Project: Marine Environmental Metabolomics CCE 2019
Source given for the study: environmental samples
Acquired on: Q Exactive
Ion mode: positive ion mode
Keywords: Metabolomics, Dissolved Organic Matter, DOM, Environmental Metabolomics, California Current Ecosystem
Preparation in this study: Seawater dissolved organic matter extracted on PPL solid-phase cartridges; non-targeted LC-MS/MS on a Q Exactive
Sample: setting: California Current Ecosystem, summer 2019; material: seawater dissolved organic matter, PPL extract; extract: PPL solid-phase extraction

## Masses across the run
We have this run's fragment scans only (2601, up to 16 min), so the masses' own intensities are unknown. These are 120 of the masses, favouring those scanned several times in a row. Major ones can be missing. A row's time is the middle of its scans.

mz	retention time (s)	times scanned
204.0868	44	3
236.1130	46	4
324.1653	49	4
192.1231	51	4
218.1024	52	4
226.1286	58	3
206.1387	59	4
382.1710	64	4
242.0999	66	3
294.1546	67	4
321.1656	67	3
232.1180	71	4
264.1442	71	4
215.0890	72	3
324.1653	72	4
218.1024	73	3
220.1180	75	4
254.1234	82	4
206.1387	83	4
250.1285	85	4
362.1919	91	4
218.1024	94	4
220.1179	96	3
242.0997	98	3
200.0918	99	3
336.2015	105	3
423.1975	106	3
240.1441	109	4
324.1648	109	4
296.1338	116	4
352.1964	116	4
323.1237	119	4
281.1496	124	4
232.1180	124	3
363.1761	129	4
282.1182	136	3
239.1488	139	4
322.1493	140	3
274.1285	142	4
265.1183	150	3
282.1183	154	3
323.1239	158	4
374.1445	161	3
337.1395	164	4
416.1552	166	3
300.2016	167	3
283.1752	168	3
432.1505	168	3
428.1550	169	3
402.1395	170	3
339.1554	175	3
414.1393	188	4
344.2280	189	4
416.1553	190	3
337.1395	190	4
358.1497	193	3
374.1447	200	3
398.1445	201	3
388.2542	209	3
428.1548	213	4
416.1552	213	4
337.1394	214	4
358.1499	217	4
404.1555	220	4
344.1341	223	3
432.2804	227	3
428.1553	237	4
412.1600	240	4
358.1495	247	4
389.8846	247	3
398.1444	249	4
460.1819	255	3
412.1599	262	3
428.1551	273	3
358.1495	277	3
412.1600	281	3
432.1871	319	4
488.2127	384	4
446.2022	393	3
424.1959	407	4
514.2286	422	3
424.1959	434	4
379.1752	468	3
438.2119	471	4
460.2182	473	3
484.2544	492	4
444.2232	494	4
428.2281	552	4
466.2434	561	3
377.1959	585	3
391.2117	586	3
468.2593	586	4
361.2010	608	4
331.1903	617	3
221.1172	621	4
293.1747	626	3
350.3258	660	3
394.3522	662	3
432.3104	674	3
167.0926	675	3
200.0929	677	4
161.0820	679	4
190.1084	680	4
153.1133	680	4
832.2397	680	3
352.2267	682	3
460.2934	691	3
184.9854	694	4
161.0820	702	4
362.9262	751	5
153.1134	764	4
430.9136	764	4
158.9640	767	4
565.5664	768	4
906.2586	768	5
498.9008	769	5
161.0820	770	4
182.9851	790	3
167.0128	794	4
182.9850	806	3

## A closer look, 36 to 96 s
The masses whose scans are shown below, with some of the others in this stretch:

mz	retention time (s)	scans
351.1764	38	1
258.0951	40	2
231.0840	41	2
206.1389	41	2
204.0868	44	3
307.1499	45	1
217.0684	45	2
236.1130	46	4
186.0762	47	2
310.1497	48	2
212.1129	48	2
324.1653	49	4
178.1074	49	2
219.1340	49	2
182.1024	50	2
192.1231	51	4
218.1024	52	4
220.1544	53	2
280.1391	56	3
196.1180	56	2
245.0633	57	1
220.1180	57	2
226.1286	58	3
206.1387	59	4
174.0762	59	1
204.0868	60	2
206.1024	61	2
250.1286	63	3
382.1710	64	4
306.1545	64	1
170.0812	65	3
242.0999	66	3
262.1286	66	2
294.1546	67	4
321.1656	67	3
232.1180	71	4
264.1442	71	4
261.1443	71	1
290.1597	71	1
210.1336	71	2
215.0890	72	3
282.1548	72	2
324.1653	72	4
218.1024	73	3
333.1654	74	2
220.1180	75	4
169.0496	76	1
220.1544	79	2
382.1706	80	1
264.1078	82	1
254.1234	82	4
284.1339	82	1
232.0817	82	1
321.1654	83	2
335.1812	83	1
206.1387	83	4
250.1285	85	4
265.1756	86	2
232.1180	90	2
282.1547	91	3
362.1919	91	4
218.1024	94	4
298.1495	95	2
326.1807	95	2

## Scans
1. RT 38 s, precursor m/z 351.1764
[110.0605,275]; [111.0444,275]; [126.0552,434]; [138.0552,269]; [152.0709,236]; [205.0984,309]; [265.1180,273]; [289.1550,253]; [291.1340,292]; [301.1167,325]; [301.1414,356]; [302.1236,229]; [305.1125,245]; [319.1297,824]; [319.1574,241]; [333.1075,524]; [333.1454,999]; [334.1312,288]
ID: Low-mass fragments fit 138.0552 C7H8NO2+, 126.0552 C6H8NO2+, 111.0444 C6H7O2+, 110.0605 C6H8NO+.

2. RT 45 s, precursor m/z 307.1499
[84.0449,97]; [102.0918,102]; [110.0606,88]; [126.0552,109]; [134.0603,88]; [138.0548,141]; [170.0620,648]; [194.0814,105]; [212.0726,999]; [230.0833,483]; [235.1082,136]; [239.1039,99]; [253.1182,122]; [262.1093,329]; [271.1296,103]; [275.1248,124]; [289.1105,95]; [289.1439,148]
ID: Ion formula C12H23N2O7+; adduct and structure open. This scan alone may not settle the call.

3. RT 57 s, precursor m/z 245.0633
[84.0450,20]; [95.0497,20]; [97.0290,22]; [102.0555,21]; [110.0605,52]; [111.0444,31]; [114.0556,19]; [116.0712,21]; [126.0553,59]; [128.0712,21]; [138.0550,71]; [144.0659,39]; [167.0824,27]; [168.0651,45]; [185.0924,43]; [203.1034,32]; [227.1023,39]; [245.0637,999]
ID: Ion formula C8H14NaO7+; adduct and structure open. Another ion of the same compound would help confirm this.

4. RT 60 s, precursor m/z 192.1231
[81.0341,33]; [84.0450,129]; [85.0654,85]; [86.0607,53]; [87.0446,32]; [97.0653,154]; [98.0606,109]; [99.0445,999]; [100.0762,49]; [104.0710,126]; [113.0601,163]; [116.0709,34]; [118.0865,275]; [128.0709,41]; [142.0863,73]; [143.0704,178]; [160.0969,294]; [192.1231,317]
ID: Ion formula C8H18NO4+; adduct and structure open. Estimated probability 1.00.
Assigned peaks:
84.0450 C4H6NO+
85.0654 C5H9O+
86.0607 C4H8NO+
97.0653 C6H9O+
98.0606 C5H8NO+
99.0445 C5H7O2+
100.0762 C5H10NO+
104.0710 C4H10NO2+
113.0601 C6H9O2+
118.0865 C5H12NO2+
128.0709 C6H10NO2+
142.0863 C7H12NO2+
143.0704 C7H11O3+
160.0969 C7H14NO3+
192.1231 C8H18NO4+ precursor

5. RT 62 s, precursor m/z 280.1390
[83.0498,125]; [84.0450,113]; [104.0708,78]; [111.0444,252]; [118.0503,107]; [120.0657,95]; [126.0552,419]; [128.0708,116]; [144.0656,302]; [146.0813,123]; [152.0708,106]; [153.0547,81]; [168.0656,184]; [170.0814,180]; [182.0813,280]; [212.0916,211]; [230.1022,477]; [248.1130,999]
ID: Ion C11H22NO7+, likely [M+H]+ of C11H21NO7; structure open. Estimated probability 0.96. Class: Organooxygen compounds.
Assigned peaks:
83.0498 C5H7O+
84.0450 C4H6NO+
104.0708 C4H10NO2+
111.0444 C6H7O2+
118.0503 C4H8NO3+
120.0657 C4H10NO3+
126.0552 C6H8NO2+
128.0708 C6H10NO2+
144.0656 C6H10NO3+
146.0813 C6H12NO3+
152.0708 C8H10NO2+
153.0547 C8H9O3+
168.0656 C8H10NO3+
170.0814 C8H12NO3+
182.0813 C9H12NO3+
212.0916 C10H14NO4+
230.1022 C10H16NO5+
248.1130 C10H18NO6+

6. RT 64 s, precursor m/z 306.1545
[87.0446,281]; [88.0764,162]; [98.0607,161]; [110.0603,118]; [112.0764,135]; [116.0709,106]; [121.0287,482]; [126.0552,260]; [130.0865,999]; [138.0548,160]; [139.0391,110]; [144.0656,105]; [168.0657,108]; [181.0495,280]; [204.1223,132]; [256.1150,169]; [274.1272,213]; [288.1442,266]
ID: Ion formula C13H24NO7+; adduct and structure open. Estimated probability 0.99.
Assigned peaks:
87.0446 C4H7O2+
88.0764 C4H10NO+
98.0607 C5H8NO+
110.0603 C6H8NO+
112.0764 C6H10NO+
116.0709 C5H10NO2+
121.0287 C7H5O2+
126.0552 C6H8NO2+
130.0865 C6H12NO2+
138.0548 C7H8NO2+
139.0391 C7H7O3+
144.0656 C6H10NO3+
168.0657 C8H10NO3+
288.1442 C13H22NO6+

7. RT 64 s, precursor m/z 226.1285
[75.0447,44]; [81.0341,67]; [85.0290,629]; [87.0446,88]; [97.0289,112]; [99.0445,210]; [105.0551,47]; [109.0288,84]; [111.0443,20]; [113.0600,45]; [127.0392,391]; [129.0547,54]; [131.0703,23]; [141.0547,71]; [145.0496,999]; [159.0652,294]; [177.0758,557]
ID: Ion C8H20NO6+, likely [M+NH4]+ of C8H16O6; structure open. Estimated probability 1.00. Class: Organooxygen compounds.
Assigned peaks:
75.0447 C3H7O2+
81.0341 C5H5O+
85.0290 C4H5O2+
87.0446 C4H7O2+
97.0289 C5H5O2+
99.0445 C5H7O2+
105.0551 C4H9O3+
109.0288 C6H5O2+
113.0600 C6H9O2+
127.0392 C6H7O3+
129.0547 C6H9O3+
141.0547 C7H9O3+
145.0496 C6H9O4+
159.0652 C7H11O4+
177.0758 C7H13O5+

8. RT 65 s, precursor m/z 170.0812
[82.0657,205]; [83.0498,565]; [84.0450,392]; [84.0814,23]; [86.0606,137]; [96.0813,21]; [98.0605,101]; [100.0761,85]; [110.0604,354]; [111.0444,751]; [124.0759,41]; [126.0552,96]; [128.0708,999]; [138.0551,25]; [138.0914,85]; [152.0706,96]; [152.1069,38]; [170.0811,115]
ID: Ion formula C8H12NO3+; adduct and structure open. Possibly formed in the source. Estimated probability 1.00.
Assigned peaks:
82.0657 C5H8N+
83.0498 C5H7O+
84.0450 C4H6NO+
86.0606 C4H8NO+
98.0605 C5H8NO+
100.0761 C5H10NO+
110.0604 C6H8NO+
111.0444 C6H7O2+
124.0759 C7H10NO+
126.0552 C6H8NO2+
128.0708 C6H10NO2+
152.0706 C8H10NO2+
170.0811 C8H12NO3+ precursor

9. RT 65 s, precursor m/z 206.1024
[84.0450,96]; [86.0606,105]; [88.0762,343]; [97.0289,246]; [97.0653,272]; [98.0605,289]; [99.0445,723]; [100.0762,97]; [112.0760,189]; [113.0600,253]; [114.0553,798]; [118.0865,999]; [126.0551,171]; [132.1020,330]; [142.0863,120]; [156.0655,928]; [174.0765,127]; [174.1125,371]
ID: Ion formula C8H16NO5+; adduct and structure open. Estimated probability 1.00.
Assigned peaks:
84.0450 C4H6NO+
86.0606 C4H8NO+
88.0762 C4H10NO+
97.0289 C5H5O2+
97.0653 C6H9O+
98.0605 C5H8NO+
99.0445 C5H7O2+
100.0762 C5H10NO+
112.0760 C6H10NO+
113.0600 C6H9O2+
114.0553 C5H8NO2+
118.0865 C5H12NO2+
126.0551 C6H8NO2+
132.1020 C6H14NO2+
142.0863 C7H12NO2+
156.0655 C7H10NO3+
174.0765 C7H12NO4+

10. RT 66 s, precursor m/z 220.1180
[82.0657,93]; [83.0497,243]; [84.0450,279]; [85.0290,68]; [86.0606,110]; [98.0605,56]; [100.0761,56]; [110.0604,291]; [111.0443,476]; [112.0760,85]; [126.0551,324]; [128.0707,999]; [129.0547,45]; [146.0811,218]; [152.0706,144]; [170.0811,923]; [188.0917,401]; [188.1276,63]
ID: Ion formula C9H18NO5+; adduct and structure open. Estimated probability 1.00. Class: Organooxygen compounds.
Assigned peaks:
82.0657 C5H8N+
83.0497 C5H7O+
84.0450 C4H6NO+
85.0290 C4H5O2+
86.0606 C4H8NO+
98.0605 C5H8NO+
100.0761 C5H10NO+
110.0604 C6H8NO+
111.0443 C6H7O2+
112.0760 C6H10NO+
126.0551 C6H8NO2+
128.0707 C6H10NO2+
129.0547 C6H9O3+
146.0811 C6H12NO3+
152.0706 C8H10NO2+
170.0811 C8H12NO3+
188.0917 C8H14NO4+

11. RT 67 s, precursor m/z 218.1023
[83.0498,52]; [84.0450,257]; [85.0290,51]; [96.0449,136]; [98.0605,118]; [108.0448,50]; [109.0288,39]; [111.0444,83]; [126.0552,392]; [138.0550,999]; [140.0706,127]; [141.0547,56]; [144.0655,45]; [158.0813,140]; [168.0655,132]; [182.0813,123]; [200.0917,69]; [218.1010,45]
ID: Ion formula C9H16NO5+; adduct and structure open. Estimated probability 1.00.
Assigned peaks:
83.0498 C5H7O+
84.0450 C4H6NO+
85.0290 C4H5O2+
96.0449 C5H6NO+
98.0605 C5H8NO+
108.0448 C6H6NO+
111.0444 C6H7O2+
126.0552 C6H8NO2+
138.0550 C7H8NO2+
140.0706 C7H10NO2+
141.0547 C7H9O3+
144.0655 C6H10NO3+
158.0813 C7H12NO3+
168.0655 C8H10NO3+
182.0813 C9H12NO3+
200.0917 C9H14NO4+
218.1010 C9H16NO5+ precursor

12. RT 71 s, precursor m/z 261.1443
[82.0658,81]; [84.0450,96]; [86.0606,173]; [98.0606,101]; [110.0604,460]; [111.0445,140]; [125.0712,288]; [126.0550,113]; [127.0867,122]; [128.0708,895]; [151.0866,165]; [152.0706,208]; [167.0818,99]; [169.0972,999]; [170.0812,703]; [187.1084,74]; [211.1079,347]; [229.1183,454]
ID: Ion C11H21N2O5+, likely [M+H]+ of C11H20N2O5; structure open. Estimated probability 0.98.
Assigned peaks:
82.0658 C5H8N+
84.0450 C4H6NO+
86.0606 C4H8NO+
98.0606 C5H8NO+
110.0604 C6H8NO+
111.0445 C6H7O2+
125.0712 C6H9N2O+
126.0550 C6H8NO2+
127.0867 C6H11N2O+
128.0708 C6H10NO2+
151.0866 C8H11N2O+
152.0706 C8H10NO2+
167.0818 C8H11N2O2+
169.0972 C8H13N2O2+
170.0812 C8H12NO3+
187.1084 C8H15N2O3+
211.1079 C10H15N2O3+
229.1183 C10H17N2O4+

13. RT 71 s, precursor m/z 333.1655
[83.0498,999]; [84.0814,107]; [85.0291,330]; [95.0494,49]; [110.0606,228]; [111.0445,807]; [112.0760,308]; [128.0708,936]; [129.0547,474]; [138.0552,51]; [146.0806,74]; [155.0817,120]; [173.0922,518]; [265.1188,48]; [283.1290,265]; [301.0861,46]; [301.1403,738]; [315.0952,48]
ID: Ion C14H25N2O7+, likely [M+H]+ of C14H24N2O7; structure open. Estimated probability 0.76.
Assigned peaks:
83.0498 C5H7O+
84.0814 C5H10N+
85.0291 C4H5O2+
95.0494 C6H7O+
110.0606 C6H8NO+
111.0445 C6H7O2+
112.0760 C6H10NO+
128.0708 C6H10NO2+
129.0547 C6H9O3+
138.0552 C7H8NO2+
146.0806 C6H12NO3+
155.0817 C7H11N2O2+
173.0922 C7H13N2O3+
265.1188 C13H17N2O4+
283.1290 C13H19N2O5+
301.1403 C13H21N2O6+

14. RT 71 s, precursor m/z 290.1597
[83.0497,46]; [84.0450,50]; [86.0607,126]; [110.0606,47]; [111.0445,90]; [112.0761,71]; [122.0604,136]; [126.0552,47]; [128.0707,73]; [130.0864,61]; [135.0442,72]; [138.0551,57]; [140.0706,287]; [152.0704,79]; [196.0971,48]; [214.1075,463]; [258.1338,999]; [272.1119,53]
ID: Ion C13H24NO6+, likely [M+H]+ of C13H23NO6; structure open. Estimated probability 0.87.
Assigned peaks:
83.0497 C5H7O+
84.0450 C4H6NO+
86.0607 C4H8NO+
110.0606 C6H8NO+
111.0445 C6H7O2+
112.0761 C6H10NO+
122.0604 C7H8NO+
126.0552 C6H8NO2+
128.0707 C6H10NO2+
130.0864 C6H12NO2+
135.0442 C8H7O2+
138.0551 C7H8NO2+
140.0706 C7H10NO2+
152.0704 C8H10NO2+
196.0971 C10H14NO3+
214.1075 C10H16NO4+
258.1338 C12H20NO5+

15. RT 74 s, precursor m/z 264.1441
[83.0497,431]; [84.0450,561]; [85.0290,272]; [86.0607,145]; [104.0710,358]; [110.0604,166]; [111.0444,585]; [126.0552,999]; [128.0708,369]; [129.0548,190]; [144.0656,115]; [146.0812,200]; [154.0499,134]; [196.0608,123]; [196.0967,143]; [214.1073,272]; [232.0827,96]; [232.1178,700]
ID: Ion C11H22NO6+, likely [M+H]+ of C11H21NO6; structure open. Estimated probability 0.98. Class: Organooxygen compounds.
Assigned peaks:
83.0497 C5H7O+
84.0450 C4H6NO+
85.0290 C4H5O2+
86.0607 C4H8NO+
104.0710 C4H10NO2+
110.0604 C6H8NO+
111.0444 C6H7O2+
126.0552 C6H8NO2+
128.0708 C6H10NO2+
129.0548 C6H9O3+
144.0656 C6H10NO3+
146.0812 C6H12NO3+
196.0967 C10H14NO3+
214.1073 C10H16NO4+
232.1178 C10H18NO5+

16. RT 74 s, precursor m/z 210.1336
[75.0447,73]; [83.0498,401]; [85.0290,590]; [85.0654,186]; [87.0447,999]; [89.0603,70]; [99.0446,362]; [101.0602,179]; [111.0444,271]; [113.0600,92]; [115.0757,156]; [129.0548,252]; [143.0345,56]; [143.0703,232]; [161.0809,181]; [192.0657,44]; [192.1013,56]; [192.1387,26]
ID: Ion formula C8H20NO5+; adduct and structure open. Estimated probability 1.00. Class: Organooxygen compounds.
Assigned peaks:
75.0447 C3H7O2+
83.0498 C5H7O+
85.0290 C4H5O2+
85.0654 C5H9O+
87.0447 C4H7O2+
89.0603 C4H9O2+
99.0446 C5H7O2+
101.0602 C5H9O2+
111.0444 C6H7O2+
113.0600 C6H9O2+
115.0757 C6H11O2+
129.0548 C6H9O3+
143.0703 C7H11O3+
161.0809 C7H13O4+

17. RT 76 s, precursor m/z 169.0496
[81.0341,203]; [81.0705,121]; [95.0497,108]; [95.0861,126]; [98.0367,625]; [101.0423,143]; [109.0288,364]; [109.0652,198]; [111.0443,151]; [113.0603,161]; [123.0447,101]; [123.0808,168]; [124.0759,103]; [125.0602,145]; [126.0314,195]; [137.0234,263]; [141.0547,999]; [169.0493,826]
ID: Ion formula C8H9O4+; adduct and structure open. Possibly formed in the source. Estimated probability 1.00.
Assigned peaks:
81.0341 C5H5O+
81.0705 C6H9+
95.0497 C6H7O+
109.0288 C6H5O2+
111.0443 C6H7O2+
113.0603 C6H9O2+
123.0447 C7H7O2+
125.0602 C7H9O2+
126.0314 C6H6O3+•
137.0234 C7H5O3+
141.0547 C7H9O3+
169.0493 C8H9O4+ precursor

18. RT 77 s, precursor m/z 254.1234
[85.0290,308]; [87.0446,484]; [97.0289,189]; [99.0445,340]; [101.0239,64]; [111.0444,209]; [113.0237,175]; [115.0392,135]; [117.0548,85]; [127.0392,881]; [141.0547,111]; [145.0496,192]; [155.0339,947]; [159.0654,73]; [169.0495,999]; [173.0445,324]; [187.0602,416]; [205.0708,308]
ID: Ion C9H20NO7+, likely [M+NH4]+ of C9H16O7; structure open. Estimated probability 0.99.
Assigned peaks:
85.0290 C4H5O2+
87.0446 C4H7O2+
97.0289 C5H5O2+
99.0445 C5H7O2+
101.0239 C4H5O3+
111.0444 C6H7O2+
113.0237 C5H5O3+
115.0392 C5H7O3+
117.0548 C5H9O3+
127.0392 C6H7O3+
141.0547 C7H9O3+
145.0496 C6H9O4+
155.0339 C7H7O4+
159.0654 C7H11O4+
169.0495 C8H9O4+
173.0445 C7H9O5+
187.0602 C8H11O5+
205.0708 C8H13O6+

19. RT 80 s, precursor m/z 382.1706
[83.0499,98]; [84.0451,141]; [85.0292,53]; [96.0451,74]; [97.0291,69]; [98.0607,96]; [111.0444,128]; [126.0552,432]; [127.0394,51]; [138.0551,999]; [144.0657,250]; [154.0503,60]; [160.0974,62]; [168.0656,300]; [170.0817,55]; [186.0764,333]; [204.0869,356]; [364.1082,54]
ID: Ion C15H28NO10+, likely [M+H]+ of C15H27NO10; structure open. Estimated probability 0.97. Class: Organooxygen compounds.
Assigned peaks:
83.0499 C5H7O+
84.0451 C4H6NO+
85.0292 C4H5O2+
96.0451 C5H6NO+
97.0291 C5H5O2+
98.0607 C5H8NO+
111.0444 C6H7O2+
126.0552 C6H8NO2+
127.0394 C6H7O3+
138.0551 C7H8NO2+
144.0657 C6H10NO3+
154.0503 C7H8NO3+
160.0974 C7H14NO3+
168.0656 C8H10NO3+
170.0817 C8H12NO3+
186.0764 C8H12NO4+
204.0869 C8H14NO5+

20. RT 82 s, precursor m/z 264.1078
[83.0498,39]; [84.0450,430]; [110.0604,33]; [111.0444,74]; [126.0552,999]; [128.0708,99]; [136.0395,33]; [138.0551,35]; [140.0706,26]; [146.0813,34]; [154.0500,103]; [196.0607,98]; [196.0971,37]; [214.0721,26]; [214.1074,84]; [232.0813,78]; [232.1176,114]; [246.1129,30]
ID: Ion C10H18NO7+, likely [M+H]+ of C10H17NO7; structure open. Estimated probability 0.90.
Assigned peaks:
84.0450 C4H6NO+
111.0444 C6H7O2+
126.0552 C6H8NO2+
128.0708 C6H10NO2+
154.0500 C7H8NO3+
196.0607 C9H10NO4+
232.0813 C9H14NO6+

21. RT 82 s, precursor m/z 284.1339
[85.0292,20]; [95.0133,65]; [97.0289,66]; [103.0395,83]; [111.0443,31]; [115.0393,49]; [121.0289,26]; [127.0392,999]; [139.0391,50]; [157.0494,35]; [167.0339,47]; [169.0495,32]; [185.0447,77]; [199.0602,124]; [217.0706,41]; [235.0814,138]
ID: Ion C10H22NO8+, likely [M+NH4]+ of C10H18O8; structure open. Estimated probability 0.99. Class: Organooxygen compounds.
Assigned peaks:
95.0133 C5H3O2+
97.0289 C5H5O2+
103.0395 C4H7O3+
115.0393 C5H7O3+
127.0392 C6H7O3+
139.0391 C7H7O3+
167.0339 C8H7O4+
185.0447 C8H9O5+
199.0602 C9H11O5+
217.0706 C9H13O6+
235.0814 C9H15O7+
Possible structures for C10H18O8 [M+NH4]+ (probability):
COC(=O)C1(OC)CC(O)C(O)C(C(O)CO)O1 (in silico) (0.16)
COC1(C(=O)O)CC(O)CC(C(O)C(O)CO)O1 (0.04)
none of these (0.80)

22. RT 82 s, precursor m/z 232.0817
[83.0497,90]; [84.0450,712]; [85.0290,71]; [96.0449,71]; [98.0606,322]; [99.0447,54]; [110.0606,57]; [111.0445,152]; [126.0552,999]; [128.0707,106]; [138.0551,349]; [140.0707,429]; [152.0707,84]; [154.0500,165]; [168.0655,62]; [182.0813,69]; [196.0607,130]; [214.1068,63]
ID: Ion formula C9H14NO6+; adduct and structure open. Estimated probability 1.00.
Assigned peaks:
83.0497 C5H7O+
84.0450 C4H6NO+
85.0290 C4H5O2+
96.0449 C5H6NO+
98.0606 C5H8NO+
99.0447 C5H7O2+
110.0606 C6H8NO+
111.0445 C6H7O2+
126.0552 C6H8NO2+
128.0707 C6H10NO2+
138.0551 C7H8NO2+
140.0707 C7H10NO2+
152.0707 C8H10NO2+
154.0500 C7H8NO3+
168.0655 C8H10NO3+
196.0607 C9H10NO4+

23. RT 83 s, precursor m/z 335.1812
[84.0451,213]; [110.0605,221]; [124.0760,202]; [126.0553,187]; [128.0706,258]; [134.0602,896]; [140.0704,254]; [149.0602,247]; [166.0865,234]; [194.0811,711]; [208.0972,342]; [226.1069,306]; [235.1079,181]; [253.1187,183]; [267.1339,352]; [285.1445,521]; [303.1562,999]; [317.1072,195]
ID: Best ion formula, uncertain: C14H27N2O7+. Another ion of the same compound would help confirm this. Estimated probability 0.88.
Assigned peaks:
84.0451 C4H6NO+
110.0605 C6H8NO+
124.0760 C7H10NO+
126.0553 C6H8NO2+
128.0706 C6H10NO2+
134.0602 C8H8NO+
140.0704 C7H10NO2+
149.0602 C9H9O2+
166.0865 C9H12NO2+
208.0972 C11H14NO3+
235.1079 C12H15N2O3+
253.1187 C12H17N2O4+
267.1339 C13H19N2O4+
285.1445 C13H21N2O5+
303.1562 C13H23N2O6+

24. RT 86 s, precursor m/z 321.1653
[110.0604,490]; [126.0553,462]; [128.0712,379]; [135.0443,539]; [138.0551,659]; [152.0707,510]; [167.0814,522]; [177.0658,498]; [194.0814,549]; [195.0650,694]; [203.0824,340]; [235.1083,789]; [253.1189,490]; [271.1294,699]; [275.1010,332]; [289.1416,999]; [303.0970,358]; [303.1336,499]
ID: Ion C13H25N2O7+, likely [M+H]+ of C13H24N2O7; structure open. Estimated probability 0.89.
Assigned peaks:
110.0604 C6H8NO+
126.0553 C6H8NO2+
128.0712 C6H10NO2+
135.0443 C8H7O2+
138.0551 C7H8NO2+
152.0707 C8H10NO2+
167.0814 C8H11N2O2+
194.0814 C10H12NO3+
195.0650 C10H11O4+
203.0824 C11H11N2O2+
235.1083 C12H15N2O3+
253.1189 C12H17N2O4+
271.1294 C12H19N2O5+
275.1010 C11H17NO7+•

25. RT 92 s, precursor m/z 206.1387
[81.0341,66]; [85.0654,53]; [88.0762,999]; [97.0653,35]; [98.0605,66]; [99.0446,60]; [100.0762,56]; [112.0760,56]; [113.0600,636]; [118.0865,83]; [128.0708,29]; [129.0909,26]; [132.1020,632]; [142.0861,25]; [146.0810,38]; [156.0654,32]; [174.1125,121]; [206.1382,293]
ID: Ion formula C9H20NO4+; adduct and structure open. Estimated probability 0.98.
Assigned peaks:
81.0341 C5H5O+
85.0654 C5H9O+
88.0762 C4H10NO+
98.0605 C5H8NO+
99.0446 C5H7O2+
100.0762 C5H10NO+
112.0760 C6H10NO+
113.0600 C6H9O2+
118.0865 C5H12NO2+
132.1020 C6H14NO2+
174.1125 C8H16NO3+
206.1382 C9H20NO4+ precursor

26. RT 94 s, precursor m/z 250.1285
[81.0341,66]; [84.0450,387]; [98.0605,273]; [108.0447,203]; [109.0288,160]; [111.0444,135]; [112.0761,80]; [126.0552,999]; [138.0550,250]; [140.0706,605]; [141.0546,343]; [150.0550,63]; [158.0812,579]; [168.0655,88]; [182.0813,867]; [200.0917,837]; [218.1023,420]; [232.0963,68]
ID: Ion C10H20NO6+, likely [M+H]+ of C10H19NO6; structure open. Estimated probability 1.00. Class: Organooxygen compounds.
Assigned peaks:
81.0341 C5H5O+
84.0450 C4H6NO+
98.0605 C5H8NO+
108.0447 C6H6NO+
109.0288 C6H5O2+
111.0444 C6H7O2+
112.0761 C6H10NO+
126.0552 C6H8NO2+
138.0550 C7H8NO2+
140.0706 C7H10NO2+
141.0546 C7H9O3+
150.0550 C8H8NO2+
158.0812 C7H12NO3+
168.0655 C8H10NO3+
182.0813 C9H12NO3+
200.0917 C9H14NO4+
218.1023 C9H16NO5+

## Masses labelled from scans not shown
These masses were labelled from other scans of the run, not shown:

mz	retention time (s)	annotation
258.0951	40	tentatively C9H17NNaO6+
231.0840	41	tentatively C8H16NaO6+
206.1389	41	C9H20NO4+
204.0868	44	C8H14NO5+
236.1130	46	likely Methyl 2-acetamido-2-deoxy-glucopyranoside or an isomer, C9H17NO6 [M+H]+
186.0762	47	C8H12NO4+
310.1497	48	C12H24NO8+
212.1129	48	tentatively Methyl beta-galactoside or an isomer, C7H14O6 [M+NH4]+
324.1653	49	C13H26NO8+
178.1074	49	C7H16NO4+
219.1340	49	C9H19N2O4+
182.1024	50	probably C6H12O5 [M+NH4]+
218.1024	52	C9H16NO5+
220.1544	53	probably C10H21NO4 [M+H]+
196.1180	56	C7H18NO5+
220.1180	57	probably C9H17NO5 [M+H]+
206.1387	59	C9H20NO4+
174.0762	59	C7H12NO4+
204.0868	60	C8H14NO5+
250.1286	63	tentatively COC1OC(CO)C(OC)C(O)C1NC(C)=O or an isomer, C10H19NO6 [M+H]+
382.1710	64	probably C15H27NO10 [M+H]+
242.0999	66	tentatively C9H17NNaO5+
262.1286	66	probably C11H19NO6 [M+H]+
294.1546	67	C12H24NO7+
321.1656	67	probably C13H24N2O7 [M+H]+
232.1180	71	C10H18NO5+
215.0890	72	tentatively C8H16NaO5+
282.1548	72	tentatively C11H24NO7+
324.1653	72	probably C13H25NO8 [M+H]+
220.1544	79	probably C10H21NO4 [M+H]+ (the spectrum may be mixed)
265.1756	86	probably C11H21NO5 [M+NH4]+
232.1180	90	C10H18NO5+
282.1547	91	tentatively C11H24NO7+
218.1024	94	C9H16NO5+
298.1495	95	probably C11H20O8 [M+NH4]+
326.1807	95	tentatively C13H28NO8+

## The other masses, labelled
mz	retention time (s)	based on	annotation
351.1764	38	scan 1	no label
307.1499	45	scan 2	probably C12H23N2O7+
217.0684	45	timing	probably [M+Na]+ of the molecule that gives 212.1129 (tentatively Methyl beta-galactoside or an isomer)
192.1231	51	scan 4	C8H18NO4+
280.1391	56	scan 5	probably C11H21NO7 [M+H]+
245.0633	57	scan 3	probably C8H14NaO7+
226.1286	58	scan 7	probably C8H16O6 [M+NH4]+
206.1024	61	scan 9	C8H16NO5+
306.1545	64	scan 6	C13H24NO7+
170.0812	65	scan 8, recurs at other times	C8H12NO3+ (perhaps background, or a peak's tail)
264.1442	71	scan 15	probably C11H21NO6 [M+H]+
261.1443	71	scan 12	probably C11H20N2O5 [M+H]+
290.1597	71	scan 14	probably C13H23NO6 [M+H]+
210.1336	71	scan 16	C8H20NO5+
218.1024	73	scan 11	C9H16NO5+
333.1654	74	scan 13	probably C14H24N2O7 [M+H]+
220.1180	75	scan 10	C9H18NO5+
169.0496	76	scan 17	C8H9O4+
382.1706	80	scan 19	probably C15H27NO10 [M+H]+
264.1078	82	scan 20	probably C10H17NO7 [M+H]+
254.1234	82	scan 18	probably C9H16O7 [M+NH4]+
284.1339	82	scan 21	probably C10H18O8 [M+NH4]+
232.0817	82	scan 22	C9H14NO6+
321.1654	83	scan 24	probably C13H24N2O7 [M+H]+
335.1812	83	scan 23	tentatively C14H27N2O7+
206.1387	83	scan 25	C9H20NO4+
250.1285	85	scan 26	probably C10H19NO6 [M+H]+
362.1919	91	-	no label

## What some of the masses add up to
- At 48 s, 2 masses probably come from one molecule, tentatively Methyl beta-galactoside or an isomer (C7H14O6): 212.1129 [M+NH4]+ and 217.0684 [M+Na]+.